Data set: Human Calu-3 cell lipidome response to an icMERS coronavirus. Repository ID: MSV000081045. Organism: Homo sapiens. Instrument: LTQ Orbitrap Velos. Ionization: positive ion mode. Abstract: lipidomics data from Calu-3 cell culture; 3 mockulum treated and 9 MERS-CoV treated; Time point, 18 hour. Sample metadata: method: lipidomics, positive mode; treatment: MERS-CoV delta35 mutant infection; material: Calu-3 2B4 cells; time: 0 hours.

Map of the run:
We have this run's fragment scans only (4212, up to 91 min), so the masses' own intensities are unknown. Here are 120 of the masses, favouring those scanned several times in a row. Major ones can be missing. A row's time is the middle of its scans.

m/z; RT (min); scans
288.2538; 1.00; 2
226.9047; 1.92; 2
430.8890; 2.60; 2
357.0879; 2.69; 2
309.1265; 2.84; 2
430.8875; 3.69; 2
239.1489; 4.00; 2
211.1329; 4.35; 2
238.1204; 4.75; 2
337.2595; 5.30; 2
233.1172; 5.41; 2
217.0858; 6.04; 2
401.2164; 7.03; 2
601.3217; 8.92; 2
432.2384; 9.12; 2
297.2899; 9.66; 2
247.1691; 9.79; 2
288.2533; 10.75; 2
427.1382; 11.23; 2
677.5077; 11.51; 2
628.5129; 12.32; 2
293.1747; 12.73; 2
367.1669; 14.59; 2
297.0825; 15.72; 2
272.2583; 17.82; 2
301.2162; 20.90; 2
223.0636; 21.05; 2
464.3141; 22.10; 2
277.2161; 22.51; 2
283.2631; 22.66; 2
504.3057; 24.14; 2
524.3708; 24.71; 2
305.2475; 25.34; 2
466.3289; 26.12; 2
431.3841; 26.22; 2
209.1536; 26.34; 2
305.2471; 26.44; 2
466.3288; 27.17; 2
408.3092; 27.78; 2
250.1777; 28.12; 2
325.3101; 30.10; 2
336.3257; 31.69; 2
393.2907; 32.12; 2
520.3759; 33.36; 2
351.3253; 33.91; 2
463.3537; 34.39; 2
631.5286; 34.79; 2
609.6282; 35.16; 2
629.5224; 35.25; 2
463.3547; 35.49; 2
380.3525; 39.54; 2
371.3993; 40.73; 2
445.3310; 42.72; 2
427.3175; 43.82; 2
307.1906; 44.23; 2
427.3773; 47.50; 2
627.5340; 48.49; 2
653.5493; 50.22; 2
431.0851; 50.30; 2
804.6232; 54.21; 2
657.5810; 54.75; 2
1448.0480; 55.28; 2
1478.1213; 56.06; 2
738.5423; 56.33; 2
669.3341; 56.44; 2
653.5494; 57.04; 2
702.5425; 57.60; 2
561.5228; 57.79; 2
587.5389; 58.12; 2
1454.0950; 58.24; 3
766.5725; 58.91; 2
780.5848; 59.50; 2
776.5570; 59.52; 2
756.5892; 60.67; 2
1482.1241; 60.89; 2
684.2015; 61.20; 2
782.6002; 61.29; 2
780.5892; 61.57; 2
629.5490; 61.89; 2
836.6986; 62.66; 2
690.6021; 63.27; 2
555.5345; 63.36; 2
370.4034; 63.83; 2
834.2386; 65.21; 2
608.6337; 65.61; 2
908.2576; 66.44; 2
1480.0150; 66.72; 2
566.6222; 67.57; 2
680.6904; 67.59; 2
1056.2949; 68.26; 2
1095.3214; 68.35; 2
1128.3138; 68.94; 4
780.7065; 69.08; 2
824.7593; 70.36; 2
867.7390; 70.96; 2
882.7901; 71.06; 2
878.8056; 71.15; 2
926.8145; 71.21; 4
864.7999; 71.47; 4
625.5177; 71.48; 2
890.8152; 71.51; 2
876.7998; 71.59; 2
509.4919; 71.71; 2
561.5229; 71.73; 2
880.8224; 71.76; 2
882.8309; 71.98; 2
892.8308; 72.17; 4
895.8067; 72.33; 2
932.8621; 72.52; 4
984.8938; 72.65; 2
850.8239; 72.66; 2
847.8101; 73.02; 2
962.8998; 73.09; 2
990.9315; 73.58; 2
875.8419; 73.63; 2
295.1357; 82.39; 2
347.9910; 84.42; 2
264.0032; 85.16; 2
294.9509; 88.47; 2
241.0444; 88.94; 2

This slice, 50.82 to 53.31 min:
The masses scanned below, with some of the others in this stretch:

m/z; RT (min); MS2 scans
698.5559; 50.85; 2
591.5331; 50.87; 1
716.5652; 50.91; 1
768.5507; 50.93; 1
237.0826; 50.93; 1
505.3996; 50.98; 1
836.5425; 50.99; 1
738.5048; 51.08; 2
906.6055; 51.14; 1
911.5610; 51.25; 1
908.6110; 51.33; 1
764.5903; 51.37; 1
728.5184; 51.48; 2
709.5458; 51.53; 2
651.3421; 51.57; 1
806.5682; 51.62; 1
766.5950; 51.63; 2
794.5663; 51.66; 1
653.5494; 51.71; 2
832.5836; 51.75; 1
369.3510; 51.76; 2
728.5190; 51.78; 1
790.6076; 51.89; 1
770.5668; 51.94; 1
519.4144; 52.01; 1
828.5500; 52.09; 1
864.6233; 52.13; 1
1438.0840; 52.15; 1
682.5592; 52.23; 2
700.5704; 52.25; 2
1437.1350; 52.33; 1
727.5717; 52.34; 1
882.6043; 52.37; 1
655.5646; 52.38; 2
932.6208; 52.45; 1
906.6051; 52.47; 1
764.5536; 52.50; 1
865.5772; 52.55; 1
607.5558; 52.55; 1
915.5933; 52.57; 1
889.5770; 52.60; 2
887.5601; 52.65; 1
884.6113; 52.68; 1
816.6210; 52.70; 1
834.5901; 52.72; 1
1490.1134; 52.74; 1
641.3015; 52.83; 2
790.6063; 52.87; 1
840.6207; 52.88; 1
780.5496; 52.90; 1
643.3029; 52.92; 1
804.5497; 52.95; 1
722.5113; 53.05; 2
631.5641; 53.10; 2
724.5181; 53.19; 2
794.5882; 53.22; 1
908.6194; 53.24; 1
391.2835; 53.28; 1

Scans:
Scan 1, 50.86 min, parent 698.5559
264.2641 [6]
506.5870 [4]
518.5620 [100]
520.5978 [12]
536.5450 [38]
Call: Likely inorganic or metal-containing ion. This scan alone may not settle the call.

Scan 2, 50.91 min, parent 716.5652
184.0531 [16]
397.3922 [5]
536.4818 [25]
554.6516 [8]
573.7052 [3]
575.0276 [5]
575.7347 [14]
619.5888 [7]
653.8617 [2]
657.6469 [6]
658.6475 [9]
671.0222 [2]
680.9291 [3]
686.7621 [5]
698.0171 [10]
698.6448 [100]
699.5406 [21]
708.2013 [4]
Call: Precursor loses NH3 to 699.5406. Ion formula probably C40H78NO9+. This scan alone may not settle the call. Much of the strong signal is not assigned to this ion.

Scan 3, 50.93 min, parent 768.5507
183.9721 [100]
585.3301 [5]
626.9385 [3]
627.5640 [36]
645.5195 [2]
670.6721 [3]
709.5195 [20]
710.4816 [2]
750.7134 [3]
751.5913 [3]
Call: Ion formula probably C43H79NO8P+. This scan alone may not settle the call. Much of the strong signal is not assigned to this ion.

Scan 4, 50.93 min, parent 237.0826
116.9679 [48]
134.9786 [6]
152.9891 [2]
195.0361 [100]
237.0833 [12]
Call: Likely inorganic or metal-containing ion.

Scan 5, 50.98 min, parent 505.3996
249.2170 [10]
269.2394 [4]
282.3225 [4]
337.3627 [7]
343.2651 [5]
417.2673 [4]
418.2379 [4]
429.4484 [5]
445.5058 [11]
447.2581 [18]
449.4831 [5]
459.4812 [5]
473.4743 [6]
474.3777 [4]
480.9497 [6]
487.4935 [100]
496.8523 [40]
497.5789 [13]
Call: Likely siloxane background ion. This scan alone may not settle the call.

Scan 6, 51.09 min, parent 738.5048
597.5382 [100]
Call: Ion C41H73NO8P+, likely [M+H]+ of C41H72NO8P; structure open. Class: Glycerophospholipids. This scan alone may not settle the call.

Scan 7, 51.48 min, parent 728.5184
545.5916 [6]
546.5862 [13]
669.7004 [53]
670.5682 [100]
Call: Ion formula C38H76NNaO8P+; adduct and structure open. This scan alone may not settle the call. Much of the strong signal is not assigned to this ion.

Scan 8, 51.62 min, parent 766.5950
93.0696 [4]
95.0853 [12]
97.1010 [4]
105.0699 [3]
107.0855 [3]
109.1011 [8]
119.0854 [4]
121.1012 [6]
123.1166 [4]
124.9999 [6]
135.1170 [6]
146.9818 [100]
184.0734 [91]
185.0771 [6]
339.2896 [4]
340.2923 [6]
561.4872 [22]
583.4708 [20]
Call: Low-mass fragments fit 135.1170 C10H15+, 121.1012 C9H13+, 109.1011 C8H13+, 95.0853 C7H11+. Formula: undetermined. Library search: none.

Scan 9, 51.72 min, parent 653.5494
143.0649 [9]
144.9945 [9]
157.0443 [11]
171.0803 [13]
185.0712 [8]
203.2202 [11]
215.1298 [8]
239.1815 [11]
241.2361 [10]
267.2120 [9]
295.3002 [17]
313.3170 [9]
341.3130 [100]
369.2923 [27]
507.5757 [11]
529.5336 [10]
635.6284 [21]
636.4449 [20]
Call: Ion formula C43H73O4+; adduct and structure open. This scan alone may not settle the call.

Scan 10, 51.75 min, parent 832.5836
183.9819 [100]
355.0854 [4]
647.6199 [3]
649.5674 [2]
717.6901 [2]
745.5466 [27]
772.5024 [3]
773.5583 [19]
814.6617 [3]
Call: Ion formula probably C48H83NO8P+. This scan alone may not settle the call. Much of the strong signal is not assigned to this ion.

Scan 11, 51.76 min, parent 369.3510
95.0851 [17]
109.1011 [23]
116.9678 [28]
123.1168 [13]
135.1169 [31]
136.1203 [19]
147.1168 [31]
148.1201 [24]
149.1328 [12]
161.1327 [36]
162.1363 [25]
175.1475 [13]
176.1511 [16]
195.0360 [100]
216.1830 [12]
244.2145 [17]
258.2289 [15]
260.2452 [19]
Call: Ion formula probably C27H45+.

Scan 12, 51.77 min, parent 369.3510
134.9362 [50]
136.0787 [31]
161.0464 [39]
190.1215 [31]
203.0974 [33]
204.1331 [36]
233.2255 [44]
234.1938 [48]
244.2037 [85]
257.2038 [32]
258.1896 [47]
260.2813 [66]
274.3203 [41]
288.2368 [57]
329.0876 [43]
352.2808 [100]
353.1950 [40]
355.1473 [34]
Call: Ion formula probably C27H45+. This scan alone may not settle the call. Much of the strong signal is not assigned to this ion.

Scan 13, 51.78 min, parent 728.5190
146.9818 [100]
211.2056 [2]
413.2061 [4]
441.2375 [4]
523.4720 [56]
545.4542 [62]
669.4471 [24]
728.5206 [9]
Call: Precursor loses C3H9N to 669.4471. Ion C38H76NNaO8P+, likely [M+Na]+ of C38H76NO8P; structure open. Class: Glycerophospholipids.

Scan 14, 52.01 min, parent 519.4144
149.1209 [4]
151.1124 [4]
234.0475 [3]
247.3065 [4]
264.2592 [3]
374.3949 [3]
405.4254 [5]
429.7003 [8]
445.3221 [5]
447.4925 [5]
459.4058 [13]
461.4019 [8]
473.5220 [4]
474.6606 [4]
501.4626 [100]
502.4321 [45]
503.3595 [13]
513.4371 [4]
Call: Ion formula probably C31H55N2O4+. This scan alone may not settle the call. Much of the strong signal is not assigned to this ion.

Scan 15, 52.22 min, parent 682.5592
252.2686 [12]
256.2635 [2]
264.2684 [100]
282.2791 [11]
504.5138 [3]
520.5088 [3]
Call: Likely the lipid HexCer 34:1;O2 (C40H77NO8, [M+H-H2O]+).

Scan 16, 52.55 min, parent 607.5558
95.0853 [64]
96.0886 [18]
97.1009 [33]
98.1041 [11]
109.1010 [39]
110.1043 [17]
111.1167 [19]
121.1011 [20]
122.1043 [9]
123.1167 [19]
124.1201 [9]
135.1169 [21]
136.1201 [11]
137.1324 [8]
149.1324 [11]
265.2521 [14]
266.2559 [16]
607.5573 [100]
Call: Ion formula probably C39H73O4+. The selected precursor is its M+2 isotope peak.

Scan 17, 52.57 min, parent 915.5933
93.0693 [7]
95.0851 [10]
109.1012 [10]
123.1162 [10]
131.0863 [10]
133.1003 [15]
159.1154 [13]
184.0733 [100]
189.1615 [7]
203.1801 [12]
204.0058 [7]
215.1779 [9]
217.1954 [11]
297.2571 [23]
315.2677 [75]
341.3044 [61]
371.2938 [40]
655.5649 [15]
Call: Low-mass fragments fit 123.1162 C9H15+, 109.1012 C8H13+, 95.0851 C7H11+, 93.0693 C7H9+. Formula: undetermined. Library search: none.

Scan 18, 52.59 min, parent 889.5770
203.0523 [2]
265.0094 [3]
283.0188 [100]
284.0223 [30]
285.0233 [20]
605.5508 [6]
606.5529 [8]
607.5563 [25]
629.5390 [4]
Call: Ion formula probably C47H86O13P+. Another ion of the same compound would help confirm this.

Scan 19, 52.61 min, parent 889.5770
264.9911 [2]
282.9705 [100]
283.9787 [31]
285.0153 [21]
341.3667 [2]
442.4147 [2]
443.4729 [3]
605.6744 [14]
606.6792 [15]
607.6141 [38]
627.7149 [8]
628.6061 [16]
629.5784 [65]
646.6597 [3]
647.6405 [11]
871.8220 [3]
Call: Ion formula probably C47H86O13P+. Another ion of the same compound would help confirm this.

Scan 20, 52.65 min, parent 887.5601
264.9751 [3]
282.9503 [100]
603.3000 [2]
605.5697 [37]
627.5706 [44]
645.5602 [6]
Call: Ion formula probably C45H85NaO13P+. This scan alone may not settle the call.

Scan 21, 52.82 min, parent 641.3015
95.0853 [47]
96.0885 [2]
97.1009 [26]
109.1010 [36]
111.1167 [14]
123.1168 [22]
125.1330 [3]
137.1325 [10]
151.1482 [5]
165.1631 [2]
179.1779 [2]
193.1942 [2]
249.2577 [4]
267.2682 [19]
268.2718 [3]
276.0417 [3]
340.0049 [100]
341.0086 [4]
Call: Low-mass fragments fit 123.1168 C9H15+, 111.1167 C8H15+, 109.1010 C8H13+, 97.1009 C7H13+, 95.0853 C7H11+. Formula: undetermined. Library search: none.

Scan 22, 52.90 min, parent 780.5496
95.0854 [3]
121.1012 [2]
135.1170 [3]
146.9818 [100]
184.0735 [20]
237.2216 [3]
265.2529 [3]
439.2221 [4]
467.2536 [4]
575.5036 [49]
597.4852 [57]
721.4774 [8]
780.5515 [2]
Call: Ion C42H80NNaO8P+, likely [M+Na]+ of C42H80NO8P; structure open. Class: Glycerophospholipids.

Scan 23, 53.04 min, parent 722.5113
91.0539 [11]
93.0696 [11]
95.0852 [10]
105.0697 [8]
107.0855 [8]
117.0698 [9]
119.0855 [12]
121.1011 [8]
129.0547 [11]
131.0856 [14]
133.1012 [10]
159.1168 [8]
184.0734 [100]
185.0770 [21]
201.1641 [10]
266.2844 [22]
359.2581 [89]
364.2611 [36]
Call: Assigned product ions: 364.2611 C18H39NO4P+, 359.2581 C23H35O3+, 184.0734 C5H15NO4P+. Ion formula C41H73NO7P+; adduct and structure open. Class: Glycerophospholipids.

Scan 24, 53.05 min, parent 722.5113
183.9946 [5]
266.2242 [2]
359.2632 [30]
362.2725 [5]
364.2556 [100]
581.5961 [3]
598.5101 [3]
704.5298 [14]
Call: Ion formula C41H73NO7P+; adduct and structure open. This scan alone may not settle the call.

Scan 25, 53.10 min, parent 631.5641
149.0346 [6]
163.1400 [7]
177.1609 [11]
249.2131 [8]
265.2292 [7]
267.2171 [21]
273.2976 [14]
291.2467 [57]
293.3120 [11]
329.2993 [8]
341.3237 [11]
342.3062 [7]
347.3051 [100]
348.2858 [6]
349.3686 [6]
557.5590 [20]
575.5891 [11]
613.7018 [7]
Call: Ion formula probably C41H75O4+. This scan alone may not settle the call.

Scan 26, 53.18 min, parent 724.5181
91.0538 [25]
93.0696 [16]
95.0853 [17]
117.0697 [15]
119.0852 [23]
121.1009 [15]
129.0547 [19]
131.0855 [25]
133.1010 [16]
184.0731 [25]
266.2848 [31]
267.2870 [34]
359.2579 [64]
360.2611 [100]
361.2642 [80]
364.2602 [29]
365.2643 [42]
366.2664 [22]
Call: Ion formula probably C41H73NO7P+. The selected precursor is its M+2 isotope peak.

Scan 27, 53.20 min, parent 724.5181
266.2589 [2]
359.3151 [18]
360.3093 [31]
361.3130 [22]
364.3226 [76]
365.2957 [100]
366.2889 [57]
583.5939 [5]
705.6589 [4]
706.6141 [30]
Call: Ion formula probably C41H73NO7P+. The selected precursor is its M+2 isotope peak.

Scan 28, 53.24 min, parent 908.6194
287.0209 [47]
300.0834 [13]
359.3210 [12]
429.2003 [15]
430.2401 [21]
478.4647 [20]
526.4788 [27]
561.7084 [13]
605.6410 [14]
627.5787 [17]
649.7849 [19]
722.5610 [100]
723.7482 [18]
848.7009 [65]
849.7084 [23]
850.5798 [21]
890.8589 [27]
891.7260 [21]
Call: Ion formula probably C47H91NO13P+. Another ion of the same compound would help confirm this.

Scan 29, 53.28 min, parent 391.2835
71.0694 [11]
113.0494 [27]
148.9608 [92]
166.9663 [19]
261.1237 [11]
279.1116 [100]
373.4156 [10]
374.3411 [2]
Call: Ion formula probably C24H39O4+. This scan alone may not settle the call. Much of the strong signal is not assigned to this ion.

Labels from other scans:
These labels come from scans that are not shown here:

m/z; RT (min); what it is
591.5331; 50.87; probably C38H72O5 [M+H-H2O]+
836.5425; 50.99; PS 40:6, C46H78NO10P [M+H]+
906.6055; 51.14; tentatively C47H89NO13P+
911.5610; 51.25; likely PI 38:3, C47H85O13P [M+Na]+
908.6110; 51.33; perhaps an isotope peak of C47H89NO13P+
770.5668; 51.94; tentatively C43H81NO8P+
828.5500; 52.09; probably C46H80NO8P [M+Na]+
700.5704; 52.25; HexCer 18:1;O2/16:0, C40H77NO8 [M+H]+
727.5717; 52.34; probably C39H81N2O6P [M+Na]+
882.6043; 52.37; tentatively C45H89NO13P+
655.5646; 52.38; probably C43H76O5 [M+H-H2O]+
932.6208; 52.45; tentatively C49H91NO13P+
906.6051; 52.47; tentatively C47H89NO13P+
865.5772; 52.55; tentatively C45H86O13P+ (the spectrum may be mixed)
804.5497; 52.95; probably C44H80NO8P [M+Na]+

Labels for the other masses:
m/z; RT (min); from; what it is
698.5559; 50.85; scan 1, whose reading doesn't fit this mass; unassigned
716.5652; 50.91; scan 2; tentatively C40H78NO9+ (the spectrum may be mixed)
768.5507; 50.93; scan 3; tentatively C43H79NO8P+ (the spectrum may be mixed)
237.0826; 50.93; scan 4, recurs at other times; probably an inorganic or metal-containing ion (perhaps background, or a peak's tail)
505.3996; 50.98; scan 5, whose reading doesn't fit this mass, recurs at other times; unassigned (perhaps background, or a peak's tail)
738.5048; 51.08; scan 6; probably C41H72NO8P [M+H]+
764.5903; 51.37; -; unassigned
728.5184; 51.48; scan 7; probably C38H76NNaO8P+ (the spectrum may be mixed)
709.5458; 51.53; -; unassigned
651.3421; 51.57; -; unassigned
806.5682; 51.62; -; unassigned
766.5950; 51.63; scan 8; unassigned
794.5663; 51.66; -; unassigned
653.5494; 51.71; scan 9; probably C43H73O4+
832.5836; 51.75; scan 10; tentatively C48H83NO8P+ (the spectrum may be mixed)
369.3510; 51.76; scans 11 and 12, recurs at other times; tentatively C27H45+ (perhaps background, or a peak's tail)
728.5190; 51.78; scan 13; probably C38H76NO8P [M+Na]+
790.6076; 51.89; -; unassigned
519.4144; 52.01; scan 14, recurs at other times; tentatively C31H55N2O4+ (the spectrum may be mixed) (perhaps background, or a peak's tail)
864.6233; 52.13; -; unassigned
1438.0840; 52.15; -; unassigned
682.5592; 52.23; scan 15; likely HexCer 34:1;O2, C40H77NO8 [M+H-H2O]+
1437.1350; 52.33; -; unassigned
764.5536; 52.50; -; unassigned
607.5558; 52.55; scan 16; perhaps an isotope peak of C39H73O4+
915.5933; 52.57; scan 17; unassigned
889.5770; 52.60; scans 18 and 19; tentatively C47H86O13P+
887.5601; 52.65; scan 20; tentatively C45H85NaO13P+
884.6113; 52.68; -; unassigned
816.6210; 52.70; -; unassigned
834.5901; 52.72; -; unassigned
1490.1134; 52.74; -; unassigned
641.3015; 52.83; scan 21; unassigned
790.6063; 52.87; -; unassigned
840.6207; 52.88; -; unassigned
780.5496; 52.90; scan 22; probably C42H80NO8P [M+Na]+
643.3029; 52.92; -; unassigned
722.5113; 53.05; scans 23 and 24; C41H73NO7P+
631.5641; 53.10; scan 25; tentatively C41H75O4+
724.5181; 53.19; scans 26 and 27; perhaps an isotope peak of C41H73NO7P+
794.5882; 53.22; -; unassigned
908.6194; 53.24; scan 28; tentatively C47H91NO13P+
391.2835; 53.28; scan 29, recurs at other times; tentatively C24H39O4+ (the spectrum may be mixed) (perhaps background, or a peak's tail)